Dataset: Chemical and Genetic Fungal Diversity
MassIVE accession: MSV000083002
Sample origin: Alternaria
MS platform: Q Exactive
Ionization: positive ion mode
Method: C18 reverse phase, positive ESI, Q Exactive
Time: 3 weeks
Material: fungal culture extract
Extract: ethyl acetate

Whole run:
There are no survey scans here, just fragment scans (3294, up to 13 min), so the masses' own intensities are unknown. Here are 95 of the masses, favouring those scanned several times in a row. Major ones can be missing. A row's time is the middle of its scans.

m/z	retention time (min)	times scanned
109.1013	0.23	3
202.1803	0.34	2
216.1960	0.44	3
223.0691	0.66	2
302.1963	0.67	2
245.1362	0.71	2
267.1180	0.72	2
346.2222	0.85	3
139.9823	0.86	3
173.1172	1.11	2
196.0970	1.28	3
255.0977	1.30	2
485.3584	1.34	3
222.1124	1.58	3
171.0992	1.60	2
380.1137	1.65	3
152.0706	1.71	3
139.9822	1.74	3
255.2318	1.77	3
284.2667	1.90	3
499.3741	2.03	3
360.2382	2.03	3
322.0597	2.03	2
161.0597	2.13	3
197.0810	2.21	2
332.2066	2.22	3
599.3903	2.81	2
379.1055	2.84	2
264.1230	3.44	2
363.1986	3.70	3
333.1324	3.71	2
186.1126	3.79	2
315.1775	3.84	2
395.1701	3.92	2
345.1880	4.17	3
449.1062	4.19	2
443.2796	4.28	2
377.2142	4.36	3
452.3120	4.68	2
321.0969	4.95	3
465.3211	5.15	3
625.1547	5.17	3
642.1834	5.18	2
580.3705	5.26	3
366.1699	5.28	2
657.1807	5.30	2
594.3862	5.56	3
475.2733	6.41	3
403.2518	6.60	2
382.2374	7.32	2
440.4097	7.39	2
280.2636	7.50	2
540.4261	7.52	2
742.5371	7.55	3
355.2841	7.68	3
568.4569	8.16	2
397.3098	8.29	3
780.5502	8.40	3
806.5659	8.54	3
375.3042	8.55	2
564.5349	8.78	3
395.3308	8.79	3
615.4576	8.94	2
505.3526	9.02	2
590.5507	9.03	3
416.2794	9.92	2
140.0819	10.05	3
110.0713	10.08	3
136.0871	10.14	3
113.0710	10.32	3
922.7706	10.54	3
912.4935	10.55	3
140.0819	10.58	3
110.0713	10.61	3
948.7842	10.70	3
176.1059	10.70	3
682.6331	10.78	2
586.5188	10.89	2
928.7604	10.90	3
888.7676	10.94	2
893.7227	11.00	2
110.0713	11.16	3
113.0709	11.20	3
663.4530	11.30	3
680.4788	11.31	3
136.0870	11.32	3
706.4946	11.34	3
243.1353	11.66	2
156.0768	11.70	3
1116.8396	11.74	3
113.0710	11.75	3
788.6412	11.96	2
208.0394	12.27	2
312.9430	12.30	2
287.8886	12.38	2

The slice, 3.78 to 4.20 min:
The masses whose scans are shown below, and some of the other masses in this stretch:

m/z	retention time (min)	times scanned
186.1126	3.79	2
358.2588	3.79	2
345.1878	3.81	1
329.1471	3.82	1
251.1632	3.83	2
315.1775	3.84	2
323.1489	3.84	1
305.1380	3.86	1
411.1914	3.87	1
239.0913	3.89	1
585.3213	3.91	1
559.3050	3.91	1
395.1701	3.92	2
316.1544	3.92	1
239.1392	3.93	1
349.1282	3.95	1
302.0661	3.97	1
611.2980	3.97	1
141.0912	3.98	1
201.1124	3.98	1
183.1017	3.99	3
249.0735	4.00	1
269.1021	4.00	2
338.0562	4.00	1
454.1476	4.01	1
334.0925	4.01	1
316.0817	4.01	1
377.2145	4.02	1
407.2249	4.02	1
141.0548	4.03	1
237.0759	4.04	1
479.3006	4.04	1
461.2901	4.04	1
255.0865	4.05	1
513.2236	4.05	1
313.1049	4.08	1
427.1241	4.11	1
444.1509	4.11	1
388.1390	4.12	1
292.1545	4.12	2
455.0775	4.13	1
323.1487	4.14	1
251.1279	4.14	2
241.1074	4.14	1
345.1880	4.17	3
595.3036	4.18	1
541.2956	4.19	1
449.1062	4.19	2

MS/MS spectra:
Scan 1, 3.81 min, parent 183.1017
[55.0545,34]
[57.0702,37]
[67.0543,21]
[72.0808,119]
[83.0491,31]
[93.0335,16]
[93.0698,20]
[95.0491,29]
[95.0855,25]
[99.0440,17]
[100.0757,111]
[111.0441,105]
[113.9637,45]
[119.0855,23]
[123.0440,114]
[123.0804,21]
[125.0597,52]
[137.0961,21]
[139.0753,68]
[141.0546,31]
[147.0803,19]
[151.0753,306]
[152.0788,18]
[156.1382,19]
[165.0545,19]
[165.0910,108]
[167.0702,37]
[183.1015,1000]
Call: C10H15O3+; most likely C10H14O3 as [M+H]+. No structure assigned.
Annotated peaks:
  183.1015 C10H15O3+ precursor
  167.0702 C9H11O3+ loss of CH4
  165.0910 C10H13O2+ loss of H2O
  151.0753 C9H11O2+ loss of CH4O
  147.0803 C10H11O+ loss of 2 H2O
  141.0546 C7H9O3+ loss of C3H6
  139.0753 C8H11O2+ loss of C2H4O
  137.0961 C9H13O+ loss of CH2O2
  125.0597 C7H9O2+ loss of C3H6O
  123.0804 C8H11O+ loss of C2H4O2
  123.0440 C7H7O2+ loss of C3H8O
  119.0855 C9H11+ loss of CH2O2 + H2O
  111.0441 C6H7O2+ loss of C4H8O
  99.0440 C5H7O2+ loss of C5H8O
  95.0855 C7H11+ loss of C3H4O3
  95.0491 C6H7O+ loss of C4H8O2
  93.0698 C7H9+ loss of C3H6O3
  93.0335 C6H5O+ loss of C4H10O2
  83.0491 C5H7O+ loss of C5H8O2
  67.0543 C5H7+ loss of C5H8O3
  57.0702 C4H9+ loss of C6H6O3
  55.0545 C4H7+ loss of C6H8O3

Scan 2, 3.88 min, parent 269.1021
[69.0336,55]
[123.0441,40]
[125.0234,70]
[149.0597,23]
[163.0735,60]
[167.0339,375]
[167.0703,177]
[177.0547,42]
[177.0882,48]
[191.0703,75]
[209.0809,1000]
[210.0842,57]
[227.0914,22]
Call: C13H17O6+; most likely C13H16O6 as [M+H]+. No structure assigned.
Annotated peaks:
  209.0809 C11H13O4+ loss of C2H4O2
  191.0703 C11H11O3+ loss of C2H6O3
  177.0547 C10H9O3+ loss of C3H8O3
  167.0703 C9H11O3+ loss of C4H6O3
  167.0339 C8H7O4+ loss of C5H10O2
  125.0234 C6H5O3+ loss of C7H12O3
  123.0441 C7H7O2+ loss of C6H10O4
  69.0336 C4H5O+

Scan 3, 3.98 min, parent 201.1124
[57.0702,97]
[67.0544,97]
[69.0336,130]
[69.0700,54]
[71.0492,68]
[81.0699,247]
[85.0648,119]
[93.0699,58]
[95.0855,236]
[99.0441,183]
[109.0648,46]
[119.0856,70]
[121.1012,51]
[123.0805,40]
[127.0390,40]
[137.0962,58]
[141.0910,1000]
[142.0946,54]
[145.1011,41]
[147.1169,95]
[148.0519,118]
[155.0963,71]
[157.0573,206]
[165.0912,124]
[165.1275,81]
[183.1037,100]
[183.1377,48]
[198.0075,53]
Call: C10H17O4+; most likely C10H16O4 as [M+H]+. No structure assigned.
Annotated peaks:
  165.0912 C10H13O2+ loss of 2 H2O
  141.0910 C8H13O2+ loss of C2H4O2
  137.0962 C9H13O+ loss of CH2O2 + H2O
  127.0390 C6H7O3+ loss of C4H10O
  121.1012 C9H13+ loss of CH4O4
  119.0856 C9H11+
  109.0648 C7H9O+ loss of C3H8O3
  99.0441 C5H7O2+ loss of C5H10O2
  95.0855 C7H11+ loss of C3H6O4
  93.0699 C7H9+ loss of C3H8O4
  85.0648 C5H9O+ loss of C5H8O3
  81.0699 C6H9+ loss of C4H8O4
  71.0492 C4H7O+ loss of C6H10O3
  69.0700 C5H9+ loss of C5H8O4
  69.0336 C4H5O+ loss of C6H12O3
  67.0544 C5H7+ loss of C5H10O4
  57.0702 C4H9+ loss of C6H8O4

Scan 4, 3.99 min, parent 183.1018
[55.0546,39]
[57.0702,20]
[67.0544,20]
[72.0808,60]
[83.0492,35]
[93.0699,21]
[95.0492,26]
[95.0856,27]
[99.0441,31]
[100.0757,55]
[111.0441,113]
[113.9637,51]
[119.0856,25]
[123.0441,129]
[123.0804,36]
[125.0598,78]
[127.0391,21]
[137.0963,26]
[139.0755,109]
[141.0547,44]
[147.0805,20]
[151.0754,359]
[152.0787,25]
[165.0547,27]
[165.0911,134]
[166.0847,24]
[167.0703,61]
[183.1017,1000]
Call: The ion is C10H15O3+.
Annotated peaks:
  183.1017 C10H15O3+ precursor
  167.0703 C9H11O3+ loss of CH4
  165.0911 C10H13O2+ loss of H2O
  151.0754 C9H11O2+ loss of CH4O
  147.0805 C10H11O+ loss of 2 H2O
  141.0547 C7H9O3+ loss of C3H6
  139.0755 C8H11O2+ loss of C2H4O
  137.0963 C9H13O+ loss of CH2O2
  127.0391 C6H7O3+ loss of C4H8
  125.0598 C7H9O2+ loss of C3H6O
  123.0804 C8H11O+ loss of C2H4O2
  123.0441 C7H7O2+ loss of C3H8O
  119.0856 C9H11+ loss of CH2O2 + H2O
  111.0441 C6H7O2+ loss of C4H8O
  99.0441 C5H7O2+ loss of C5H8O
  95.0856 C7H11+ loss of C3H4O3
  95.0492 C6H7O+ loss of C4H8O2
  93.0699 C7H9+ loss of C3H6O3
  83.0492 C5H7O+ loss of C5H8O2
  67.0544 C5H7+ loss of C5H8O3
  57.0702 C4H9+ loss of C6H6O3
  55.0546 C4H7+ loss of C6H8O3

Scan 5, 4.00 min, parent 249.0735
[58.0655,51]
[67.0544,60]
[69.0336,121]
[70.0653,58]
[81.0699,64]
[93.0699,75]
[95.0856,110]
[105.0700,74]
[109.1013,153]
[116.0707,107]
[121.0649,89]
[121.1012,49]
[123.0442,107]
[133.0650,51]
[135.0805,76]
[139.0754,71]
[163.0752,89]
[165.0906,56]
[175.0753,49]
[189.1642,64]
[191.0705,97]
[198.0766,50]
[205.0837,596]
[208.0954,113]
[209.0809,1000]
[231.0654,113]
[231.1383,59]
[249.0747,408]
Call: Best ion formula, uncertain: C11H14NaO5+.
Annotated peaks:
  249.0747 C11H14NaO5+ precursor
  209.0809 C11H13O4+ loss of HNaO
  205.0837 C10H14NaO3+ loss of CO2
  191.0705 C11H11O3+
  175.0753 C11H11O2+
  165.0906 C10H13O2+ loss of CHNaO3
  163.0752 C10H11O2+ loss of CH3NaO3
  139.0754 C8H11O2+ loss of C3H3NaO3
  135.0805 C9H11O+ loss of C2H3NaO4
  133.0650 C9H9O+ loss of C2H5NaO4
  123.0442 C7H7O2+ loss of C4H7NaO3
  121.1012 C9H13+ loss of C2HNaO5
  121.0649 C8H9O+ loss of C3H5NaO4
  109.1013 C8H13+ loss of C3HNaO5
  105.0700 C8H9+ loss of C3H5NaO5
  95.0856 C7H11+ loss of C4H3NaO5
  93.0699 C7H9+ loss of C4H5NaO5
  81.0699 C6H9+ loss of C5H5NaO5
  69.0336 C4H5O+ loss of C7H9NaO4
  67.0544 C5H7+ loss of C6H7NaO5

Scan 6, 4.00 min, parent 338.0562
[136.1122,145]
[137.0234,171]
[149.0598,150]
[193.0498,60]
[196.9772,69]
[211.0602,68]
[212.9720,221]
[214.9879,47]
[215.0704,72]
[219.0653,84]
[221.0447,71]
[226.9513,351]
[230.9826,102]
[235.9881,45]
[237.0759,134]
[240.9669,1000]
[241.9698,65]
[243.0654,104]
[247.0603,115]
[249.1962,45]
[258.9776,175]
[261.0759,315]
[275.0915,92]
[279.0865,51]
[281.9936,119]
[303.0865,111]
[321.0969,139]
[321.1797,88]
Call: Likely inorganic or metal-containing ion. A better scan would help confirm this.

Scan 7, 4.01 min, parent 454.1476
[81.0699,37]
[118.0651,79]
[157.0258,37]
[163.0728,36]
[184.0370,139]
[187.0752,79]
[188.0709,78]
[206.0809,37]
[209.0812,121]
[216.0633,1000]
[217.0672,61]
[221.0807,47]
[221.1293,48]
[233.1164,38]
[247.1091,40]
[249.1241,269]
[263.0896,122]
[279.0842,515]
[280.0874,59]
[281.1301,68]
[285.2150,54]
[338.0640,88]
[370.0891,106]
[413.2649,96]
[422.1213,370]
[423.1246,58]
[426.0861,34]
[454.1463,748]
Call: Best ion formula, uncertain: C22H25NNaO8+. This ion alone may not settle the call.
Annotated peaks:
  454.1463 C22H25NNaO8+ precursor
  422.1213 C21H21NNaO7+ loss of CH4O
  370.0891 C17H17NNaO7+ loss of C5H8O
  338.0640 C16H13NNaO6+ loss of C6H12O2
  279.0842 C12H16NaO6+ loss of C10H9NO2
  263.0896 C12H16NaO5+ loss of C10H9NO3
  249.1241 C16H18NaO+
  247.1091 C16H16NaO+
  221.0807 C12H13O4+
  216.0633 C10H11NNaO3+
  209.0812 C11H13O4+
  188.0709 C11H10NO2+
  187.0752 C12H11O2+
  184.0370 C9H7NNaO2+
  118.0651 C8H8N+

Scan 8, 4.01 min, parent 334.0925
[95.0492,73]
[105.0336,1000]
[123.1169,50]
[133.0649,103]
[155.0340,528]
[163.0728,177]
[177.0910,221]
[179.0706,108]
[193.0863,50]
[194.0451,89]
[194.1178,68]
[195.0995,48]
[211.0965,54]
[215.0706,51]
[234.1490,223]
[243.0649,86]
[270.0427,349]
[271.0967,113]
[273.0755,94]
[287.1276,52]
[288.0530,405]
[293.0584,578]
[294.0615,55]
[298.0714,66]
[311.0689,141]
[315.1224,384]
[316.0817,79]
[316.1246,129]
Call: Fragments with one fitting formula: 155.0340 C7H7O4+, 123.1169 C9H15+, 95.0492 C6H7O+.

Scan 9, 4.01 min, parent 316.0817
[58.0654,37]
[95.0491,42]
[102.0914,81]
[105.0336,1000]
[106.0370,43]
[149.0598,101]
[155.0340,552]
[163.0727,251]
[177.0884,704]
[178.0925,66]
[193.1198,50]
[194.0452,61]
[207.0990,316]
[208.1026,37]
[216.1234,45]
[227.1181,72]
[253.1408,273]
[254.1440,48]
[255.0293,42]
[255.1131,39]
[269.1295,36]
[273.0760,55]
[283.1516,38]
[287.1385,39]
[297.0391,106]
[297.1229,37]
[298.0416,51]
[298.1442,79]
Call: Best ion formula, uncertain: C16H14NO6+. This ion alone may not settle the call.
Annotated peaks:
  273.0760 C15H13O5+ loss of HNCO
  194.0452 C9H8NO4+ loss of C7H6O2
  155.0340 C7H7O4+ loss of C9H7NO2
  149.0598 C9H9O2+ loss of C7H5NO4
  105.0336 C7H5O+
  95.0491 C6H7O+

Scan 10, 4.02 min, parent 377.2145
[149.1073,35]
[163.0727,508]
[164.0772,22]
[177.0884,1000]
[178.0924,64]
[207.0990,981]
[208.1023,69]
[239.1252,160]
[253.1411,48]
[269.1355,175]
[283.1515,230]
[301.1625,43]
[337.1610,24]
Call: Level 2: C14H28N6O6 | [M+H]+ | COCN(CO)c1nc(N(COC)COC)nc(N(COC)COC)n1.
Annotated peaks:
  301.1625 C11H21N6O4+ loss of C3H8O2
  283.1515 C11H19N6O3+
  207.0990 C8H11N6O+
  177.0884 C7H9N6+
  163.0727 C6H7N6+

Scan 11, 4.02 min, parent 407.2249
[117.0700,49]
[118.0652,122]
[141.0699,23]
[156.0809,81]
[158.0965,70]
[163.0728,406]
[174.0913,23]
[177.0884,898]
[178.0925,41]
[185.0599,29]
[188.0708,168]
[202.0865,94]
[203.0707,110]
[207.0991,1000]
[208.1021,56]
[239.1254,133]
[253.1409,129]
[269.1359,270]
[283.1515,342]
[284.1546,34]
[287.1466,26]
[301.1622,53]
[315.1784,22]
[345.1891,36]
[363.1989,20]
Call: C15H31N6O7+; most likely C15H30N6O7 as [M+H]+. No structure assigned.
Ranked candidates for C15H30N6O7 [M+H]+:
  COCOCN(COC)c1nc(N(CO)COC)nc(N(COC)COC)n1, p=49%
  not listed, p=51%
Annotated peaks:
  301.1622 C11H21N6O4+ loss of C4H10O3
  207.0991 C8H11N6O+
  202.0865 C12H12NO2+
  188.0708 C11H10NO2+
  177.0884 C7H9N6+
  163.0728 C6H7N6+
  158.0965 C11H12N+
  156.0809 C11H10N+
  118.0652 C8H8N+
  117.0700 C9H9+

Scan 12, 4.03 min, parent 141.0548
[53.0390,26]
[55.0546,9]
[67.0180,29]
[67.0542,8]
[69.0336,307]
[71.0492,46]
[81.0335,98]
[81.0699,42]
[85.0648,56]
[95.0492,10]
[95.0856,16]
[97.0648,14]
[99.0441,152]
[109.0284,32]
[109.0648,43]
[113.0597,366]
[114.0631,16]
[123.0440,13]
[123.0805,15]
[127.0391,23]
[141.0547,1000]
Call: The ion is C7H9O3+.
Annotated peaks:
  141.0547 C7H9O3+ precursor
  127.0391 C6H7O3+ loss of CH2
  113.0597 C6H9O2+ loss of CO
  109.0284 C6H5O2+ loss of CH4O
  99.0441 C5H7O2+ loss of C2H2O
  85.0648 C5H9O+ loss of C2O2
  81.0335 C5H5O+ loss of C2H4O2
  71.0492 C4H7O+ loss of C3H2O2
  69.0336 C4H5O+ loss of C3H4O2
  67.0180 C4H3O+ loss of C3H6O2
  53.0390 C4H5+ loss of C3H4O3

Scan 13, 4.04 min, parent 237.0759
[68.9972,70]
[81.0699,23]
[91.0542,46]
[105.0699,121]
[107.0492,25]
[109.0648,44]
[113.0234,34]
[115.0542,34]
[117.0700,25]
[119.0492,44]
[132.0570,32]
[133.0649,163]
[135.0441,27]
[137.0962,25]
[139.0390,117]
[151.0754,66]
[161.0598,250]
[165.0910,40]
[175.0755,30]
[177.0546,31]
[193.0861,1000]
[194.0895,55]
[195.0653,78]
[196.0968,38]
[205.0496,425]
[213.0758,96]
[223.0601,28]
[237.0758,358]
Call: The ion is C12H13O5+.
Annotated peaks:
  237.0758 C12H13O5+ precursor
  205.0496 C11H9O4+ loss of CH4O
  195.0653 C10H11O4+ loss of C2H2O
  193.0861 C11H13O3+ loss of CO2
  165.0910 C10H13O2+ loss of C2O3
  161.0598 C10H9O2+ loss of C2H4O3
  151.0754 C9H11O2+ loss of C3H2O3
  139.0390 C7H7O3+ loss of C5H6O2
  133.0649 C9H9O+ loss of C3H4O4
  119.0492 C8H7O+ loss of C4H6O4
  109.0648 C7H9O+ loss of C5H4O4
  105.0699 C8H9+ loss of C4H4O5
  91.0542 C7H7+ loss of C5H6O5
  68.9972 C3HO2+ loss of C9H12O3

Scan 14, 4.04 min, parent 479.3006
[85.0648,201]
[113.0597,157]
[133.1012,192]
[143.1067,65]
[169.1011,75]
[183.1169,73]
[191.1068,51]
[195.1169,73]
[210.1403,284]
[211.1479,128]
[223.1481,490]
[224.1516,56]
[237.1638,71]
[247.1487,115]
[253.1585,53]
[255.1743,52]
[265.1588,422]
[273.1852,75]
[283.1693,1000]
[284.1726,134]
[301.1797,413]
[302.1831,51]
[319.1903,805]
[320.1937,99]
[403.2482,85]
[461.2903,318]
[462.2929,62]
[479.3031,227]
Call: C27H43O7+; most likely C27H42O7 as [M+H]+. No structure assigned.
Annotated peaks:
  479.3031 C27H43O7+ precursor
  461.2903 C27H41O6+ loss of H2O
  403.2482 C24H35O5+ loss of C3H8O2
  319.1903 C19H27O4+ loss of C8H16O3
  301.1797 C19H25O3+ loss of C8H18O4
  273.1852 C18H25O2+
  255.1743 C18H23O+
  253.1585 C18H21O+
  247.1487 C19H19+
  237.1638 C18H21+
  223.1481 C17H19+
  211.1479 C16H19+
  210.1403 C16H18+•
  195.1169 C15H15+
  191.1068 C12H15O2+
  183.1169 C14H15+
  169.1011 C13H13+
  143.1067 C8H15O2+
  133.1012 C10H13+
  113.0597 C6H9O2+
  85.0648 C5H9O+

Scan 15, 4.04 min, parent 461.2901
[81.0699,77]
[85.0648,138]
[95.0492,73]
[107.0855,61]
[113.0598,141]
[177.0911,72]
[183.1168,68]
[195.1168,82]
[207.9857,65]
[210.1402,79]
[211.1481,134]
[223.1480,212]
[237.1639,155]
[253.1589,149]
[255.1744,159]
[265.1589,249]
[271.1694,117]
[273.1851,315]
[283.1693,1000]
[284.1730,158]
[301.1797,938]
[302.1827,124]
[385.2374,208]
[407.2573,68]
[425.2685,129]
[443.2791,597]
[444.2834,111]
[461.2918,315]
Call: Elutes with scan 14, and together they fit one molecule, C27H42O7, as [M+H]+ there and [M+H-H2O]+ here. So this ion is probably C27H41O6+.
Annotated peaks:
  461.2918 C27H41O6+ precursor
  443.2791 C27H39O5+ loss of H2O
  425.2685 C27H37O4+ loss of 2 H2O
  407.2573 C27H35O3+ loss of 3 H2O
  385.2374 C24H33O4+ loss of C3H8O2
  301.1797 C19H25O3+ loss of C8H16O3
  283.1693 C19H23O2+ loss of C8H18O4
  273.1851 C18H25O2+ loss of C9H16O4
  271.1694 C18H23O2+ loss of C9H18O4
  255.1744 C18H23O+
  253.1589 C18H21O+
  237.1639 C18H21+
  223.1480 C17H19+
  211.1481 C16H19+
  195.1168 C15H15+
  183.1168 C14H15+
  177.0911 C11H13O2+
  113.0598 C6H9O2+
  107.0855 C8H11+
  95.0492 C6H7O+
  85.0648 C5H9O+
  81.0699 C6H9+

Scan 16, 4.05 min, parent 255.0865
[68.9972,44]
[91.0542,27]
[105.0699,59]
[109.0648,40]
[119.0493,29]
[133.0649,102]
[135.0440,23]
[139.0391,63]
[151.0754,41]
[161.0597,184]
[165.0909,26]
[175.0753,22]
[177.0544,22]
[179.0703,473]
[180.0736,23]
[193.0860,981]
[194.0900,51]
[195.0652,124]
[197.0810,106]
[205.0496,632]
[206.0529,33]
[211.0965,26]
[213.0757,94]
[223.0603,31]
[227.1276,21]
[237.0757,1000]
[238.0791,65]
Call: C12H15O6+; most likely C12H14O6 as [M+H]+. No structure assigned.
Annotated peaks:
  237.0757 C12H13O5+ loss of H2O
  213.0757 C10H13O5+ loss of C2H2O
  205.0496 C11H9O4+
  197.0810 C10H13O4+ loss of C2H2O2
  195.0652 C10H11O4+ loss of C2H4O2
  193.0860 C11H13O3+ loss of CH2O3
  179.0703 C10H11O3+ loss of C2H4O3
  161.0597 C10H9O2+ loss of C2H6O4
  151.0754 C9H11O2+ loss of C3H4O4
  139.0391 C7H7O3+ loss of C5H8O3
  133.0649 C9H9O+ loss of C3H6O5
  105.0699 C8H9+ loss of C4H6O6
  68.9972 C3HO2+ loss of C9H14O4

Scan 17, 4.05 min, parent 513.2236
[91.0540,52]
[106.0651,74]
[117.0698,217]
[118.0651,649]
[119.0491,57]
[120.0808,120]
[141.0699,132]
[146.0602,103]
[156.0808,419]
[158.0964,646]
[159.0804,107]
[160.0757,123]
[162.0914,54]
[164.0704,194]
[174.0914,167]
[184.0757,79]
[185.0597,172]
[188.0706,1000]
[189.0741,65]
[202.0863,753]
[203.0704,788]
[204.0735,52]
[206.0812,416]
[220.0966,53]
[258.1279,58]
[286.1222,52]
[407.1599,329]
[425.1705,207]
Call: Best ion formula, uncertain: C27H33N2O8+.
Annotated peaks:
  425.1705 C23H25N2O6+ loss of C4H8O2
  407.1599 C23H23N2O5+ loss of C4H10O3
  286.1222 C20H16NO+
  258.1279 C19H16N+
  220.0966 C12H14NO3+
  206.0812 C11H12NO3+
  203.0704 C12H11O3+
  202.0863 C12H12NO2+
  188.0706 C11H10NO2+
  185.0597 C12H9O2+
  184.0757 C12H10NO+
  174.0914 C11H12NO+
  164.0704 C9H10NO2+
  162.0914 C10H12NO+
  160.0757 C10H10NO+
  159.0804 C11H11O+
  158.0964 C11H12N+
  156.0808 C11H10N+
  146.0602 C9H8NO+
  141.0699 C11H9+
  120.0808 C8H10N+
  119.0491 C8H7O+
  118.0651 C8H8N+
  117.0698 C9H9+
  106.0651 C7H8N+
  91.0540 C7H7+

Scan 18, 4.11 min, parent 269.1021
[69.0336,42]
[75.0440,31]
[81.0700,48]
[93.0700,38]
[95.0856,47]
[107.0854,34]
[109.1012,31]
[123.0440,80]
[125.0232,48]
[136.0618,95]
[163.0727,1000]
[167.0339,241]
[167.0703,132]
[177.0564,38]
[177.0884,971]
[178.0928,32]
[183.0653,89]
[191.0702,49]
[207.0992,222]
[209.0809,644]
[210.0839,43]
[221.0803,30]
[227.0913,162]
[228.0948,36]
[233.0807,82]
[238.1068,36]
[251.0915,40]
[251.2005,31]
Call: C13H17O6+; most likely C13H16O6 as [M+H]+. No structure assigned. Some main peaks are unassigned, so the spectrum may be mixed.

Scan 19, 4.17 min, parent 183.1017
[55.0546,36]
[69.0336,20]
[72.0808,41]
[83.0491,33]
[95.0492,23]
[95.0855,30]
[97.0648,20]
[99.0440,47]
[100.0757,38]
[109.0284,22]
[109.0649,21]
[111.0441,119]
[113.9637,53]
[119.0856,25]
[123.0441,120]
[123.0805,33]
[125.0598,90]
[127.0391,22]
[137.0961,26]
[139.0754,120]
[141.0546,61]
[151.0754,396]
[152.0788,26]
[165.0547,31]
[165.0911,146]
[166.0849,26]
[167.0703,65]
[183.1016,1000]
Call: C10H15O3+; most likely C10H14O3 as [M+H]+. No structure assigned.
Annotated peaks:
  183.1016 C10H15O3+ precursor
  167.0703 C9H11O3+ loss of CH4
  165.0911 C10H13O2+ loss of H2O
  151.0754 C9H11O2+ loss of CH4O
  141.0546 C7H9O3+ loss of C3H6
  139.0754 C8H11O2+ loss of C2H4O
  137.0961 C9H13O+ loss of CH2O2
  127.0391 C6H7O3+ loss of C4H8
  125.0598 C7H9O2+ loss of C3H6O
  123.0805 C8H11O+ loss of C2H4O2
  123.0441 C7H7O2+ loss of C3H8O
  119.0856 C9H11+ loss of CH2O2 + H2O
  111.0441 C6H7O2+ loss of C4H8O
  109.0649 C7H9O+ loss of C3H6O2
  109.0284 C6H5O2+ loss of C4H10O
  99.0440 C5H7O2+ loss of C5H8O
  97.0648 C6H9O+ loss of C4H6O2
  95.0855 C7H11+ loss of C3H4O3
  95.0492 C6H7O+ loss of C4H8O2
  83.0491 C5H7O+ loss of C5H8O2
  69.0336 C4H5O+ loss of C6H10O2
  55.0546 C4H7+ loss of C6H8O3

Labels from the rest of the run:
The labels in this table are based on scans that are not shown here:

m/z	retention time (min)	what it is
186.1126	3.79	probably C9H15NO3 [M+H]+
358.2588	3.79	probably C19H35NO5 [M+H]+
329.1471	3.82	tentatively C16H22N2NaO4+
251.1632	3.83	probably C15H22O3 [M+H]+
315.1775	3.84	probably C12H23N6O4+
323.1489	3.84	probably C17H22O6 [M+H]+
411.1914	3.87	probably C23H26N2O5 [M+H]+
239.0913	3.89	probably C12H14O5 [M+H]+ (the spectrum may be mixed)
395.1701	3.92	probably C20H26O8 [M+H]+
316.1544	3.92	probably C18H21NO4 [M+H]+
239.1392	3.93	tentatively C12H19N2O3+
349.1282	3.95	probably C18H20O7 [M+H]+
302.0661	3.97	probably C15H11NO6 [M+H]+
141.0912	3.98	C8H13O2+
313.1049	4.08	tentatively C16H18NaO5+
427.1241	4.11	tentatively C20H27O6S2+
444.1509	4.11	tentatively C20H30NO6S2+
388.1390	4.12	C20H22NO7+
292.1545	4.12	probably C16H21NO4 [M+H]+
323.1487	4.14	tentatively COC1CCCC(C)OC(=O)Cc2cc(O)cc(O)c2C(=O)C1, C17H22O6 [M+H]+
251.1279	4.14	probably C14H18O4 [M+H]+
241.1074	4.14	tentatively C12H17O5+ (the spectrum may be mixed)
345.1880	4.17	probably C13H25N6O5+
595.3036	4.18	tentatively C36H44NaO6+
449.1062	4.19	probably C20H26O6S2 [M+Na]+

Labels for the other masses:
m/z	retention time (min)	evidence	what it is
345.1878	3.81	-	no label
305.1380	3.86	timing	probably [M+H-H2O]+ of the molecule that gives 323.1489 (C17H22O6)
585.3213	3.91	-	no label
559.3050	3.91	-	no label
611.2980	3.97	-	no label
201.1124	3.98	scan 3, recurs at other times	probably C10H16O4 [M+H]+ (perhaps background, or a peak's tail)
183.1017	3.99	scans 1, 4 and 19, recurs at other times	probably C10H14O3 [M+H]+ (perhaps background, or a peak's tail)
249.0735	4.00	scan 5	tentatively C11H14NaO5+
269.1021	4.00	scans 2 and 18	probably C13H16O6 [M+H]+
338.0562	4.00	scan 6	probably an inorganic or metal-containing ion
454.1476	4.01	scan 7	tentatively C22H25NNaO8+
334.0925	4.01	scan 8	no label
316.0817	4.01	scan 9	tentatively C16H14NO6+
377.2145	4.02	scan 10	putatively COCN(CO)c1nc(N(COC)COC)nc(N(COC)COC)n1, C14H28N6O6 [M+H]+, usually a lab contaminant
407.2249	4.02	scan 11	probably C15H30N6O7 [M+H]+
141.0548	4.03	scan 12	C7H9O3+
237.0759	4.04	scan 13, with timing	probably [M+H-H2O]+ of the molecule that gives 255.0865 (C12H14O6)
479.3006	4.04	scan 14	probably C27H42O7 [M+H]+
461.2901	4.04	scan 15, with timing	probably [M+H-H2O]+ of the molecule that gives 479.3006 (C27H42O7)
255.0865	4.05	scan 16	probably C12H14O6 [M+H]+
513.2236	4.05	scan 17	tentatively C27H33N2O8+
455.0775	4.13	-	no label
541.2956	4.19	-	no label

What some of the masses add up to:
- At 3.84 min, 2 masses probably come from one molecule, C17H22O6: 323.1489 [M+H]+ and 305.1380 [M+H-H2O]+.
- At 4.04 min, 2 masses probably come from one molecule, C27H42O7: 479.3006 [M+H]+ and 461.2901 [M+H-H2O]+.
- At 4.05 min, 2 masses probably come from one molecule, C12H14O6: 255.0865 [M+H]+ and 237.0759 [M+H-H2O]+.